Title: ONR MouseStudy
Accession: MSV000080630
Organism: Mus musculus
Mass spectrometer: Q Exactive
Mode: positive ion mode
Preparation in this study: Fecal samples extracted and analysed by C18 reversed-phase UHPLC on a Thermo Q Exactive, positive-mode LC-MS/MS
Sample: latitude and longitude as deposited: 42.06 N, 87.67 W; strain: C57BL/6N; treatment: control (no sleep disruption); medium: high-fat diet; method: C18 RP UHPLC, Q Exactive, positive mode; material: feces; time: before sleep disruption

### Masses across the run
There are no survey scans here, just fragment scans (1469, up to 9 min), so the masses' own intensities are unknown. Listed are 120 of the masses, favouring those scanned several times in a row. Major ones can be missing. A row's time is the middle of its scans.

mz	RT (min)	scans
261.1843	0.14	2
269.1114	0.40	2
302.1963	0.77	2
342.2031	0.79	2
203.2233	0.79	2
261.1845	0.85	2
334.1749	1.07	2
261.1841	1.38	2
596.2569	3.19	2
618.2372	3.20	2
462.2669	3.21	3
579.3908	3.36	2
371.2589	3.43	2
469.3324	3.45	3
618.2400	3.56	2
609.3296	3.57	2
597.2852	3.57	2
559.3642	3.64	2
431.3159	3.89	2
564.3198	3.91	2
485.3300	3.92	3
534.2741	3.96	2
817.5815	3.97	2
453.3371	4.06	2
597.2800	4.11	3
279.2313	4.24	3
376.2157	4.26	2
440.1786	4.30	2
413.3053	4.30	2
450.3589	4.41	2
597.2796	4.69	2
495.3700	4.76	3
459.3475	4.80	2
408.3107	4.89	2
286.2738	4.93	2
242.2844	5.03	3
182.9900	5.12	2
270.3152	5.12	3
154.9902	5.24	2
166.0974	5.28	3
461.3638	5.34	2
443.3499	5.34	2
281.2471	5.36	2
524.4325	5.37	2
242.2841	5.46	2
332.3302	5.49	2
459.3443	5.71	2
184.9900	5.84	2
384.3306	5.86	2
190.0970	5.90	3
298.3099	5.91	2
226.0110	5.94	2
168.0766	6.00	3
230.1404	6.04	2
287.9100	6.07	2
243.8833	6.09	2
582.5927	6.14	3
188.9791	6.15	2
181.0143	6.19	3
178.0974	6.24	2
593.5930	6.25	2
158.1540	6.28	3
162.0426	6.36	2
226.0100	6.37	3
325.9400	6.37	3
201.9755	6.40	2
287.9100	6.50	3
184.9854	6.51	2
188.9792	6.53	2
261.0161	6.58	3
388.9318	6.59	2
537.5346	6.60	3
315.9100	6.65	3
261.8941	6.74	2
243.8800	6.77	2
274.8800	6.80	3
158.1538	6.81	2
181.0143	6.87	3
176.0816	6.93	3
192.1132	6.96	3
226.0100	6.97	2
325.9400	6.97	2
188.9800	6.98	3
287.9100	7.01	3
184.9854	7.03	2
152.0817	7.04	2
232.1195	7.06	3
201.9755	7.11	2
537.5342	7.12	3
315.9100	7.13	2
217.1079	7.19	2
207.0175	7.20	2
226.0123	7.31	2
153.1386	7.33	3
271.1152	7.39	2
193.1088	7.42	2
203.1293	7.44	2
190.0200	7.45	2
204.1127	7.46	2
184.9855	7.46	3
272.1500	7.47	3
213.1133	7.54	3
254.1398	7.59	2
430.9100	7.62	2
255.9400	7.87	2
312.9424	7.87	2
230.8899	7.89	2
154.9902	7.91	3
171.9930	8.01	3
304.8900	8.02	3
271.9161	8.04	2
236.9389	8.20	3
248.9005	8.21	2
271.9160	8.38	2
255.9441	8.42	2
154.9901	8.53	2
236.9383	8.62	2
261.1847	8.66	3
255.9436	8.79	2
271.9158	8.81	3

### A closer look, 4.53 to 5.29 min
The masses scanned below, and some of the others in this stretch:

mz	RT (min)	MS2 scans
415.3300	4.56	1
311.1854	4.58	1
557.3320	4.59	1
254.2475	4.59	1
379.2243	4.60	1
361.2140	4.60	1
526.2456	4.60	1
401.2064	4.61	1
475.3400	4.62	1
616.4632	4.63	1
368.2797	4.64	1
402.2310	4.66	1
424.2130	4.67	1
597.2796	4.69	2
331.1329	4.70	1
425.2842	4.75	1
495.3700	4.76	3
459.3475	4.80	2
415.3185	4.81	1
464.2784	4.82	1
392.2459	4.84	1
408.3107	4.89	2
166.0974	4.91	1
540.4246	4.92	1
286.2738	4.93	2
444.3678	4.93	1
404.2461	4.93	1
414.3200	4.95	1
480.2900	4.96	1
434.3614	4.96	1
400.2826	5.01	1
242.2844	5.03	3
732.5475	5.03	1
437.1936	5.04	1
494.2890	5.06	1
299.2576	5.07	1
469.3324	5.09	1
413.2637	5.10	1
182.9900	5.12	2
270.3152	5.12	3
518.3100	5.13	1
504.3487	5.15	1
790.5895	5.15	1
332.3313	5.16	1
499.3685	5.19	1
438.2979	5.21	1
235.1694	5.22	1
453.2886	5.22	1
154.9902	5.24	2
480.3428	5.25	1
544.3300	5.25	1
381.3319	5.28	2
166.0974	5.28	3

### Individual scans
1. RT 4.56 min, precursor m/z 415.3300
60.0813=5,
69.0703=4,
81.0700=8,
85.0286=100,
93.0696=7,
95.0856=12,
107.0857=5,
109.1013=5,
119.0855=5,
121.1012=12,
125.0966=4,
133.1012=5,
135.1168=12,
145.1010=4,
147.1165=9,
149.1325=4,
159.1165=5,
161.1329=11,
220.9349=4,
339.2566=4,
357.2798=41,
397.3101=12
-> Fragments with one fitting formula: 161.1329 C12H17+, 147.1165 C11H15+, 135.1168 C10H15+, 121.1012 C9H13+, 109.1013 C8H13+, 95.0856 C7H11+, 93.0696 C7H9+, 85.0286 C4H5O2+, 81.0700 C6H9+, 60.0813 C3H10N+. Possible markers: 85.0286 (the acylcarnitine marker). Formula candidates: C26H43N2O2+ 0.31. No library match.

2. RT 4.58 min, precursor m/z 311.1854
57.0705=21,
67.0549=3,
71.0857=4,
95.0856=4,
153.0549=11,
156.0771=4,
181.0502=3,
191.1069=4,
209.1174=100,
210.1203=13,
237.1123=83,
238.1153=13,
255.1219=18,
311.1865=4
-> Likely formula C17H26O5 ([M+H]+, ion C17H27O5+). Confidence 0.81.
Fragment ions:
  m/z 311.1865 C17H27O5+ precursor
  m/z 255.1219 C13H19O5+ (C4H8 lost)
  m/z 237.1123 C13H17O4+ (C4H10O lost)
  m/z 209.1174 C12H17O3+ (C5H10O2 lost)
  m/z 153.0549 C8H9O3+ (C9H18O2 lost)
  m/z 57.0705 C4H9+

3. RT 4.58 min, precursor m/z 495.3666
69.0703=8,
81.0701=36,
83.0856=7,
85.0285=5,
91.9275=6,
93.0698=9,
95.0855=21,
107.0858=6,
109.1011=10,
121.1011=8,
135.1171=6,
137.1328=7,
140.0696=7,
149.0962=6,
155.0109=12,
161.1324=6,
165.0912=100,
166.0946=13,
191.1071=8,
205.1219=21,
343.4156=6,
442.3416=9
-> Likely formula C29H50O6 ([M+H]+, ion C29H51O6+). A better scan would help confirm this. Confidence 0.86.
Fragment ions:
  m/z 205.1219 C13H17O2+
  m/z 191.1071 C12H15O2+
  m/z 165.0912 C10H13O2+
  m/z 161.1324 C12H17+
  m/z 149.0962 C10H13O+
  m/z 137.1328 C10H17+
  m/z 135.1171 C10H15+
  m/z 121.1011 C9H13+
  m/z 109.1011 C8H13+
  m/z 107.0858 C8H11+
  m/z 95.0855 C7H11+
  m/z 93.0698 C7H9+
  m/z 85.0285 C4H5O2+
  m/z 83.0856 C6H11+
  m/z 81.0701 C6H9+
  m/z 69.0703 C5H9+

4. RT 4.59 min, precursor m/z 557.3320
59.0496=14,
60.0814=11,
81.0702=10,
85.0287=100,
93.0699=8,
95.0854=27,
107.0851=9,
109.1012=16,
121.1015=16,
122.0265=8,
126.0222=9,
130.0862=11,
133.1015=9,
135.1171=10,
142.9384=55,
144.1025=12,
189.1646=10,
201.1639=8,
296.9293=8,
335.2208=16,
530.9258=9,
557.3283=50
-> Fragments with one fitting formula: 144.1025 C7H14NO2+, 135.1171 C10H15+, 133.1015 C10H13+, 121.1015 C9H13+, 109.1012 C8H13+, 107.0851 C8H11+, 95.0854 C7H11+, 93.0699 C7H9+, 85.0287 C4H5O2+, 81.0702 C6H9+, 60.0814 C3H10N+, 59.0496 C3H7O+. Possible markers: 85.0287 (the acylcarnitine marker). No formula scored well. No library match.

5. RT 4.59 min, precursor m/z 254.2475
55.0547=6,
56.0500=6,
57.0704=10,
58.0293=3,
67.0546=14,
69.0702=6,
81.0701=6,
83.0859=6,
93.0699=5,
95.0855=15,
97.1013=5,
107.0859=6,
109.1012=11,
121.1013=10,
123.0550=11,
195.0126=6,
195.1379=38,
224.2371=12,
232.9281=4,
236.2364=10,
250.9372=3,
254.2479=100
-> The ion is C16H32NO+. Confidence 1.00.
Fragment ions:
  m/z 254.2479 C16H32NO+ precursor
  m/z 236.2364 C16H30N+ (H2O lost)
  m/z 224.2371 C15H30N+ (CH2O lost)
  m/z 121.1013 C9H13+
  m/z 109.1012 C8H13+ (C8H19NO lost)
  m/z 107.0859 C8H11+
  m/z 97.1013 C7H13+ (C9H19NO lost)
  m/z 95.0855 C7H11+ (C9H21NO lost)
  m/z 93.0699 C7H9+
  m/z 83.0859 C6H11+ (C10H21NO lost)
  m/z 81.0701 C6H9+ (C10H23NO lost)
  m/z 69.0702 C5H9+ (C11H23NO lost)
  m/z 67.0546 C5H7+ (C11H25NO lost)
  m/z 58.0293 C2H4NO+ (C14H28 lost)
  m/z 57.0704 C4H9+ (C12H23NO lost)
  m/z 56.0500 C3H6N+ (C13H26O lost)
  m/z 55.0547 C4H7+ (C12H25NO lost)

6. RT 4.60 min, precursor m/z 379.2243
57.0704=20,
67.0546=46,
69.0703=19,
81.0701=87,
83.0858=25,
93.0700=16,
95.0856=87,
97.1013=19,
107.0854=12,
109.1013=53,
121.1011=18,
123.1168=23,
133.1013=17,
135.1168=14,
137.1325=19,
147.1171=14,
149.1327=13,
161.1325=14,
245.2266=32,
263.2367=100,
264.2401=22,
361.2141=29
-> Likely formula C18H35O6P ([M+H]+, ion C18H36O6P+). Another ion of the same compound would help confirm this. Confidence 0.82.
Fragment ions:
  m/z 361.2141 C18H34O5P+ (H2O lost)
  m/z 161.1325 C12H17+
  m/z 149.1327 C11H17+
  m/z 147.1171 C11H15+
  m/z 137.1325 C10H17+
  m/z 135.1168 C10H15+
  m/z 133.1013 C10H13+
  m/z 123.1168 C9H15+
  m/z 121.1011 C9H13+
  m/z 109.1013 C8H13+
  m/z 107.0854 C8H11+
  m/z 97.1013 C7H13+
  m/z 95.0856 C7H11+
  m/z 93.0700 C7H9+
  m/z 83.0858 C6H11+
  m/z 81.0701 C6H9+
  m/z 69.0703 C5H9+
  m/z 67.0546 C5H7+
  m/z 57.0704 C4H9+

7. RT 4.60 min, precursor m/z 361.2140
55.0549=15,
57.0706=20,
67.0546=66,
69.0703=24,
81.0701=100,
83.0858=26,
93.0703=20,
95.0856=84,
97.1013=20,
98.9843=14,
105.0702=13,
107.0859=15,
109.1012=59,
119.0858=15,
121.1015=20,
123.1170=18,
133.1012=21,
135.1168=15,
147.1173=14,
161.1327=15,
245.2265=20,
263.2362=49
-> Elutes with scan 6, and the two masses fit one molecule, C18H35O6P, as [M+H]+ there and [M+H-H2O]+ here. Going by this scan only: Neutral losses: H3PO4 to 263.2362. Fragments with one fitting formula: 161.1327 C12H17+, 147.1173 C11H15+, 135.1168 C10H15+, 133.1012 C10H13+, 123.1170 C9H15+, 121.1015 C9H13+, 119.0858 C9H11+, 109.1012 C8H13+, 107.0859 C8H11+, 105.0702 C8H9+, 97.1013 C7H13+, 95.0856 C7H11+, 93.0703 C7H9+, 83.0858 C6H11+, 81.0701 C6H9+, 69.0703 C5H9+, 67.0546 C5H7+, 57.0706 C4H9+, 55.0549 C4H7+. Formula candidates: C18H34O5P+ 0.15; C20H29N2O4+ 0.08. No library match.

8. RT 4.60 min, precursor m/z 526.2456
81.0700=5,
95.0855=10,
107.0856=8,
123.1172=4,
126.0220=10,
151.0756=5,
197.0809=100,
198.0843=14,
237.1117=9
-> Best ion formula, uncertain: C26H40NO8S+. A better scan would help confirm this. Confidence 0.73.
Fragment ions:
  m/z 237.1117 C13H17O4+
  m/z 197.0809 C10H13O4+
  m/z 151.0756 C9H11O2+
  m/z 126.0220 C2H8NO3S+
  m/z 123.1172 C9H15+
  m/z 107.0856 C8H11+
  m/z 95.0855 C7H11+
  m/z 81.0700 C6H9+
Candidates for C26H39NO8S [M+H]+, with the chance of each:
  COc1c(O)c(C)c(CC=C(C)CCC=C(C)CCC=C(C)C(=O)NCCS(=O)(=O)O)c(O)c1OC (in silico): 0.10
  something else: 0.90

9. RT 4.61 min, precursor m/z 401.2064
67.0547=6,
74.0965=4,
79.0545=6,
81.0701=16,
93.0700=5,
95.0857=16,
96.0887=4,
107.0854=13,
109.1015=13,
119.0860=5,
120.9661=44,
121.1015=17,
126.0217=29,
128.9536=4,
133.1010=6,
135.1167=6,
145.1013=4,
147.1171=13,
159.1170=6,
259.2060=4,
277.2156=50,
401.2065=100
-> Appears at about the same time as scan 6, and the two masses fit one molecule, C18H35O6P, as [M+H]+ there and [M+Na]+ here. That would make the ion C18H35NaO6P+.
Fragment ions:
  m/z 401.2065 C18H35NaO6P+ precursor
  m/z 277.2156 C16H30NaO2+ (C2H5O4P lost)
  m/z 159.1170 C12H15+
  m/z 147.1171 C11H15+
  m/z 145.1013 C11H13+
  m/z 135.1167 C10H15+
  m/z 133.1010 C10H13+
  m/z 121.1015 C9H13+
  m/z 119.0860 C9H11+
  m/z 109.1015 C8H13+
  m/z 107.0854 C8H11+
  m/z 95.0857 C7H11+
  m/z 93.0700 C7H9+
  m/z 81.0701 C6H9+
  m/z 79.0545 C6H7+
  m/z 67.0547 C5H7+
Candidates for C18H35O6P [M+Na]+, with the chance of each:
  12-phosphonooxy-(9E)-octadecenoate, CCCCCCC(CC=CCCCCCCCC(=O)O)OP(=O)(O)O: 0.16
  O=C(O)CCCCCCCC=CCCCCCCCCOP(=O)(O)O (in silico): 0.04
  phosphono (Z,12R)-12-hydroxyoctadec-9-enoate, CCCCCCC(O)CC=CCCCCCCCC(=O)OP(=O)(O)O: 0.04
  something else: 0.76

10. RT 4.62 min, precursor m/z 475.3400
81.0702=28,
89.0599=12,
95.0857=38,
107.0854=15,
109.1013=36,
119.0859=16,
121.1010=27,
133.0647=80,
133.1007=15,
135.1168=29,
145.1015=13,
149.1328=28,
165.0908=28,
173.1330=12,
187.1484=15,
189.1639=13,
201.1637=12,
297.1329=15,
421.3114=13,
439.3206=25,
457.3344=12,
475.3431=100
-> Best ion formula, uncertain: C29H47O5+. Another ion of the same compound would help confirm this. Confidence 0.76.
Fragment ions:
  m/z 475.3431 C29H47O5+ precursor
  m/z 457.3344 C29H45O4+ (H2O lost)
  m/z 439.3206 C29H43O3+ (2 H2O lost)
  m/z 421.3114 C29H41O2+ (3 H2O lost)
  m/z 201.1637 C15H21+
  m/z 189.1639 C14H21+
  m/z 187.1484 C14H19+
  m/z 173.1330 C13H17+
  m/z 165.0908 C10H13O2+
  m/z 149.1328 C11H17+
  m/z 145.1015 C11H13+
  m/z 135.1168 C10H15+
  m/z 133.1007 C10H13+
  m/z 133.0647 C9H9O+
  m/z 121.1010 C9H13+
  m/z 119.0859 C9H11+
  m/z 109.1013 C8H13+
  m/z 107.0854 C8H11+
  m/z 95.0857 C7H11+
  m/z 81.0702 C6H9+

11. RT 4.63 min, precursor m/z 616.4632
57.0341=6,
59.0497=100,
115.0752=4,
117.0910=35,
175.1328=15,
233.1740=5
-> [M+NH4]+ of C30H62O11, probably PPG (10), CC(O)COC(C)COC(C)COC(C)COC(C)COC(C)COC(C)COC(C)COC(C)COC(C)CO. Confidence 0.81.
Fragment ions:
  m/z 233.1740 C12H25O4+
  m/z 175.1328 C9H19O3+
  m/z 117.0910 C6H13O2+
  m/z 59.0497 C3H7O+
  m/z 57.0341 C3H5O+
Candidates for C30H62O11 [M+NH4]+, with the chance of each:
  PPG (10), CC(O)COC(C)COC(C)COC(C)COC(C)COC(C)COC(C)COC(C)COC(C)COC(C)CO: 0.81
  CC(O)COC(C)COC(C)COC(C)COC(C)COCC(C)OCC(C)OCC(C)OCC(C)OCC(C)O: 0.06
  something else: 0.13

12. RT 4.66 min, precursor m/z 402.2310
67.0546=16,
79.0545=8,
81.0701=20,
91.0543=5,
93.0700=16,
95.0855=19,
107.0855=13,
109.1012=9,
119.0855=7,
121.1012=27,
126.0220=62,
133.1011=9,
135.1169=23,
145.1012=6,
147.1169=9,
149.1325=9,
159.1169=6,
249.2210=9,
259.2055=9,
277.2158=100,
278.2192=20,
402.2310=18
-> A weak lead: FA 18:3;O amide of taurine, C20H35NO5S, [M+H]+. Confidence 0.62.
Fragment ions:
  m/z 402.2310 C20H36NO5S+ precursor
  m/z 277.2158 C18H29O2+ (C2H7NO3S lost)
  m/z 259.2055 C18H27O+
  m/z 249.2210 C17H29O+ (C3H7NO4S lost)
  m/z 159.1169 C12H15+
  m/z 149.1325 C11H17+
  m/z 147.1169 C11H15+
  m/z 145.1012 C11H13+
  m/z 135.1169 C10H15+
  m/z 133.1011 C10H13+
  m/z 126.0220 C2H8NO3S+
  m/z 121.1012 C9H13+
  m/z 119.0855 C9H11+
  m/z 109.1012 C8H13+
  m/z 107.0855 C8H11+
  m/z 95.0855 C7H11+
  m/z 93.0700 C7H9+
  m/z 91.0543 C7H7+
  m/z 81.0701 C6H9+
  m/z 79.0545 C6H7+
  m/z 67.0546 C5H7+

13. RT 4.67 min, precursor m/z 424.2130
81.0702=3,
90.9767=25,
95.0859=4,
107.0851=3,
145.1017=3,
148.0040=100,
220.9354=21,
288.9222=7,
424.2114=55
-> Elutes with scan 12, and the two masses fit one molecule, C20H35NO5S, as [M+H]+ there and [M+Na]+ here. The ion is then C20H35NNaO5S+.
Fragment ions:
  m/z 424.2114 C20H35NNaO5S+ precursor
  m/z 95.0859 C7H11+

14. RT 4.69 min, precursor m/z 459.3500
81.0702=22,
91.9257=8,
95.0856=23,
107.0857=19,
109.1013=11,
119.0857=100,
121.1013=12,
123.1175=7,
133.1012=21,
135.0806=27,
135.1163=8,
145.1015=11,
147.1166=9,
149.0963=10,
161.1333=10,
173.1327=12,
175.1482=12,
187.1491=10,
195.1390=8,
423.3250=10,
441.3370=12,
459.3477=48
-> Appears at about the same time as scan 3, and the two masses fit one molecule, C29H50O6, as [M+H]+ there and [M+H-2H2O]+ here. The ion is then C29H47O4+.
Fragment ions:
  m/z 459.3477 C29H47O4+ precursor
  m/z 441.3370 C29H45O3+ (H2O lost)
  m/z 423.3250 C29H43O2+ (2 H2O lost)
  m/z 195.1390 C12H19O2+
  m/z 187.1491 C14H19+
  m/z 175.1482 C13H19+
  m/z 173.1327 C13H17+
  m/z 161.1333 C12H17+
  m/z 149.0963 C10H13O+
  m/z 147.1166 C11H15+
  m/z 145.1015 C11H13+
  m/z 135.1163 C10H15+
  m/z 135.0806 C9H11O+
  m/z 133.1012 C10H13+
  m/z 123.1175 C9H15+
  m/z 121.1013 C9H13+
  m/z 119.0857 C9H11+
  m/z 109.1013 C8H13+
  m/z 107.0857 C8H11+
  m/z 95.0856 C7H11+
  m/z 81.0702 C6H9+

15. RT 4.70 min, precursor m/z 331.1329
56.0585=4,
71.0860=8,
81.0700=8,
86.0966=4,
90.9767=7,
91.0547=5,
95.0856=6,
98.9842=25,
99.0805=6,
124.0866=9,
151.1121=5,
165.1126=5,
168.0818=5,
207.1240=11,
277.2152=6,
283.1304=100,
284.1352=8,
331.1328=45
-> Neutral losses: CH4S to 283.1304. Fragments with one fitting formula: 124.0866 C6H10N3+, 95.0856 C7H11+, 91.0547 C7H7+, 81.0700 C6H9+, 71.0860 C5H11+. No formula scored well. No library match.

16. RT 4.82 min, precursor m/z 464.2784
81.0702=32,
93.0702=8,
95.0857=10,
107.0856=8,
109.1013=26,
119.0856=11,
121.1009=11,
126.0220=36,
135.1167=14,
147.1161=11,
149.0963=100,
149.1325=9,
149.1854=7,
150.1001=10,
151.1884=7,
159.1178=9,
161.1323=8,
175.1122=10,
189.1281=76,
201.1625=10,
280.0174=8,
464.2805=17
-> Fragments with one fitting formula: 161.1323 C12H17+, 159.1178 C12H15+, 149.1325 C11H17+, 135.1167 C10H15+, 121.1009 C9H13+, 119.0856 C9H11+, 109.1013 C8H13+, 107.0856 C8H11+, 95.0857 C7H11+, 93.0702 C7H9+, 81.0702 C6H9+. Formula candidates: C22H43NO7P+ 0.24. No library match.

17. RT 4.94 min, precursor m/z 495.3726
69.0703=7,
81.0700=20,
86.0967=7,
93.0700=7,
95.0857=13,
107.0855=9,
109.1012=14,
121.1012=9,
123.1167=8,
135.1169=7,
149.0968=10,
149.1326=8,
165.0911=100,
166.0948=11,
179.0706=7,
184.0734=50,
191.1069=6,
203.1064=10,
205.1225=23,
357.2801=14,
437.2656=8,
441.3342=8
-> Fragments with one fitting formula: 149.1326 C11H17+, 149.0968 C10H13O+, 135.1169 C10H15+, 123.1167 C9H15+, 121.1012 C9H13+, 109.1012 C8H13+, 107.0855 C8H11+, 95.0857 C7H11+, 93.0700 C7H9+, 86.0967 C5H12N+, 81.0700 C6H9+, 69.0703 C5H9+. No formula scored well. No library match.

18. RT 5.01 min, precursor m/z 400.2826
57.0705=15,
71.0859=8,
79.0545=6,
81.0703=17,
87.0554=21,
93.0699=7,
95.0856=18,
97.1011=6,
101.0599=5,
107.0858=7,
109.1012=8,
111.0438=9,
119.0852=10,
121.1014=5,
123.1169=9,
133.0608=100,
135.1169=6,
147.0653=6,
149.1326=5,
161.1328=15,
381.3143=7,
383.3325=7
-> Likely formula C20H37N3O5 ([M+H]+, ion C20H38N3O5+). Confidence 0.77.
Fragment ions:
  m/z 161.1328 C12H17+
  m/z 149.1326 C11H17+
  m/z 147.0653 C6H11O4+
  m/z 135.1169 C10H15+
  m/z 133.0608 C4H9N2O3+
  m/z 123.1169 C9H15+
  m/z 121.1014 C9H13+
  m/z 119.0852 C9H11+
  m/z 111.0438 C6H7O2+
  m/z 109.1012 C8H13+
  m/z 107.0858 C8H11+
  m/z 101.0599 C5H9O2+
  m/z 97.1011 C7H13+
  m/z 95.0856 C7H11+
  m/z 93.0699 C7H9+
  m/z 87.0554 C3H7N2O+
  m/z 81.0703 C6H9+
  m/z 79.0545 C6H7+
  m/z 71.0859 C5H11+
  m/z 57.0705 C4H9+

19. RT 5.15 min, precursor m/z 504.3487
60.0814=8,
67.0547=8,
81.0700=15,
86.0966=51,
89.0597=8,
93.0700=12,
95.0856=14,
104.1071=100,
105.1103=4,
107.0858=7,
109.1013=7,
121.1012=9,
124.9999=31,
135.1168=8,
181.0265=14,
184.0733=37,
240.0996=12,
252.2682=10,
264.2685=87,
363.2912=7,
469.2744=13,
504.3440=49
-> Fragments with one fitting formula: 135.1168 C10H15+, 121.1012 C9H13+, 109.1013 C8H13+, 107.0858 C8H11+, 104.1071 C5H14NO+, 95.0856 C7H11+, 93.0700 C7H9+, 89.0597 C4H9O2+, 86.0966 C5H12N+, 81.0700 C6H9+, 67.0547 C5H7+, 60.0814 C3H10N+. Possible markers: 104.1071 (choline). No formula scored well. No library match.

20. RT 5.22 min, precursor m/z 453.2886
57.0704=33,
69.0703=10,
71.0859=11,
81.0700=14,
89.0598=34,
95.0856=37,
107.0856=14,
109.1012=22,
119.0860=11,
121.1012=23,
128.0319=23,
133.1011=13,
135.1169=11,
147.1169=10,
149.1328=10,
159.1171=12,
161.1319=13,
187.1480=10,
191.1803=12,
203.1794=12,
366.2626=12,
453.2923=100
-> Fragments with one fitting formula: 161.1319 C12H17+, 159.1171 C12H15+, 149.1328 C11H17+, 147.1169 C11H15+, 135.1169 C10H15+, 133.1011 C10H13+, 121.1012 C9H13+, 119.0860 C9H11+, 109.1012 C8H13+, 107.0856 C8H11+, 95.0856 C7H11+, 89.0598 C4H9O2+, 81.0700 C6H9+, 71.0859 C5H11+, 69.0703 C5H9+, 57.0704 C4H9+. Possible markers: 89.0598 (polyethylene glycol unit). No formula scored well. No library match.

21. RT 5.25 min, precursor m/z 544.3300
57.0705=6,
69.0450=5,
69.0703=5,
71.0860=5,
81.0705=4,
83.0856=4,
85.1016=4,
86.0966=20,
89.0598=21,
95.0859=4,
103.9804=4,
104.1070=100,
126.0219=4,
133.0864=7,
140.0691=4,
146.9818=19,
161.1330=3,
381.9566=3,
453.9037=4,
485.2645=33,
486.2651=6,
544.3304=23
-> Fragments with one fitting formula: 104.1070 C5H14NO+, 89.0598 C4H9O2+, 86.0966 C5H12N+, 71.0860 C5H11+, 69.0703 C5H9+, 57.0705 C4H9+. Possible markers: 104.1070 (choline), 89.0598 (polyethylene glycol unit), 86.0966 (leucine or isoleucine immonium). No formula scored well. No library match.

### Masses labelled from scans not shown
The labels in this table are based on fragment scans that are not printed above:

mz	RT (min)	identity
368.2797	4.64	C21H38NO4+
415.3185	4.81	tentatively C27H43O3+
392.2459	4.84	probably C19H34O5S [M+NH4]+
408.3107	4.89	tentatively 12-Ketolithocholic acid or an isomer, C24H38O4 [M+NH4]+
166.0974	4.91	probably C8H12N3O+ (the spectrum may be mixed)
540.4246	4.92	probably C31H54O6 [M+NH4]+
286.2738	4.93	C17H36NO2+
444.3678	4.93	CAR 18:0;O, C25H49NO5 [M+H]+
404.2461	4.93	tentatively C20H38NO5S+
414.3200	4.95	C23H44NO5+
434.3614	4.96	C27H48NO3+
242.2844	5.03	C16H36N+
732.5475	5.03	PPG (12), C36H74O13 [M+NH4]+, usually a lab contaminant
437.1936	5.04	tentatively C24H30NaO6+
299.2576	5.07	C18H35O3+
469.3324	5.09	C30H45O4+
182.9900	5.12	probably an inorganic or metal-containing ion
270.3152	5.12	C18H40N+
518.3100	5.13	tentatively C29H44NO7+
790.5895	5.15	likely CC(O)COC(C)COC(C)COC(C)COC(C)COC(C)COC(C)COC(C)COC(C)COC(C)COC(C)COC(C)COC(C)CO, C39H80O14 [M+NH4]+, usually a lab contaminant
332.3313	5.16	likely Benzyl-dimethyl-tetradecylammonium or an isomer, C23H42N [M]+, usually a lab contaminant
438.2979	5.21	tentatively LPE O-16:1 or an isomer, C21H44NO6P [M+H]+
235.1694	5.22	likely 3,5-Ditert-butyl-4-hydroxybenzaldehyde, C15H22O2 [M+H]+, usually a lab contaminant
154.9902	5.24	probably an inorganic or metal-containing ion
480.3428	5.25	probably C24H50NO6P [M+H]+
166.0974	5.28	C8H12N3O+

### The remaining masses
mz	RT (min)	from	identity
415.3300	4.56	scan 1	unlabelled
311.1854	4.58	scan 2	probably C17H26O5 [M+H]+
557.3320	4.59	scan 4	unlabelled
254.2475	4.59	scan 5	C16H32NO+
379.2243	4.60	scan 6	probably C18H35O6P [M+H]+
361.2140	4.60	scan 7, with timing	probably [M+H-H2O]+ of the molecule that gives 379.2243 (C18H35O6P)
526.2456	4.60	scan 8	tentatively C26H40NO8S+
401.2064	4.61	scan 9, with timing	probably [M+Na]+ of the molecule that gives 379.2243 (C18H35O6P)
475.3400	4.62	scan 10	tentatively C29H47O5+
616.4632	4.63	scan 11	likely PPG (10), C30H62O11 [M+NH4]+, usually a lab contaminant
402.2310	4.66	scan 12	tentatively FA 18:3;O amide of taurine, C20H35NO5S [M+H]+
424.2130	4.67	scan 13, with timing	probably [M+Na]+ of the molecule that gives 402.2310 (tentatively FA 18:3;O amide of taurine)
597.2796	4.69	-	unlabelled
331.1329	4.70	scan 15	unlabelled
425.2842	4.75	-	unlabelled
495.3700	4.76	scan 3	probably C29H50O6 [M+H]+
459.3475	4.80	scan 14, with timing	probably [M+H-2H2O]+ of the molecule that gives 495.3700 (C29H50O6)
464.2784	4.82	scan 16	unlabelled
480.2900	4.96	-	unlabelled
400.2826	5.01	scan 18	probably C20H37N3O5 [M+H]+
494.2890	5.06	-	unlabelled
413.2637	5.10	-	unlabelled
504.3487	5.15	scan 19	unlabelled
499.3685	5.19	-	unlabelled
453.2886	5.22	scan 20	unlabelled
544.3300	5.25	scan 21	unlabelled
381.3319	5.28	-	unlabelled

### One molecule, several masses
- At 4.60 min, 3 masses probably come from one molecule, C18H35O6P: 379.2243 [M+H]+, 401.2064 [M+Na]+ and 361.2140 [M+H-H2O]+.
- At 4.66 min, 2 masses probably come from one molecule, tentatively FA 18:3;O amide of taurine (C20H35NO5S): 402.2310 [M+H]+ and 424.2130 [M+Na]+.
- At 4.76 min, 2 masses probably come from one molecule, C29H50O6: 495.3700 [M+H]+ and 459.3475 [M+H-2H2O]+.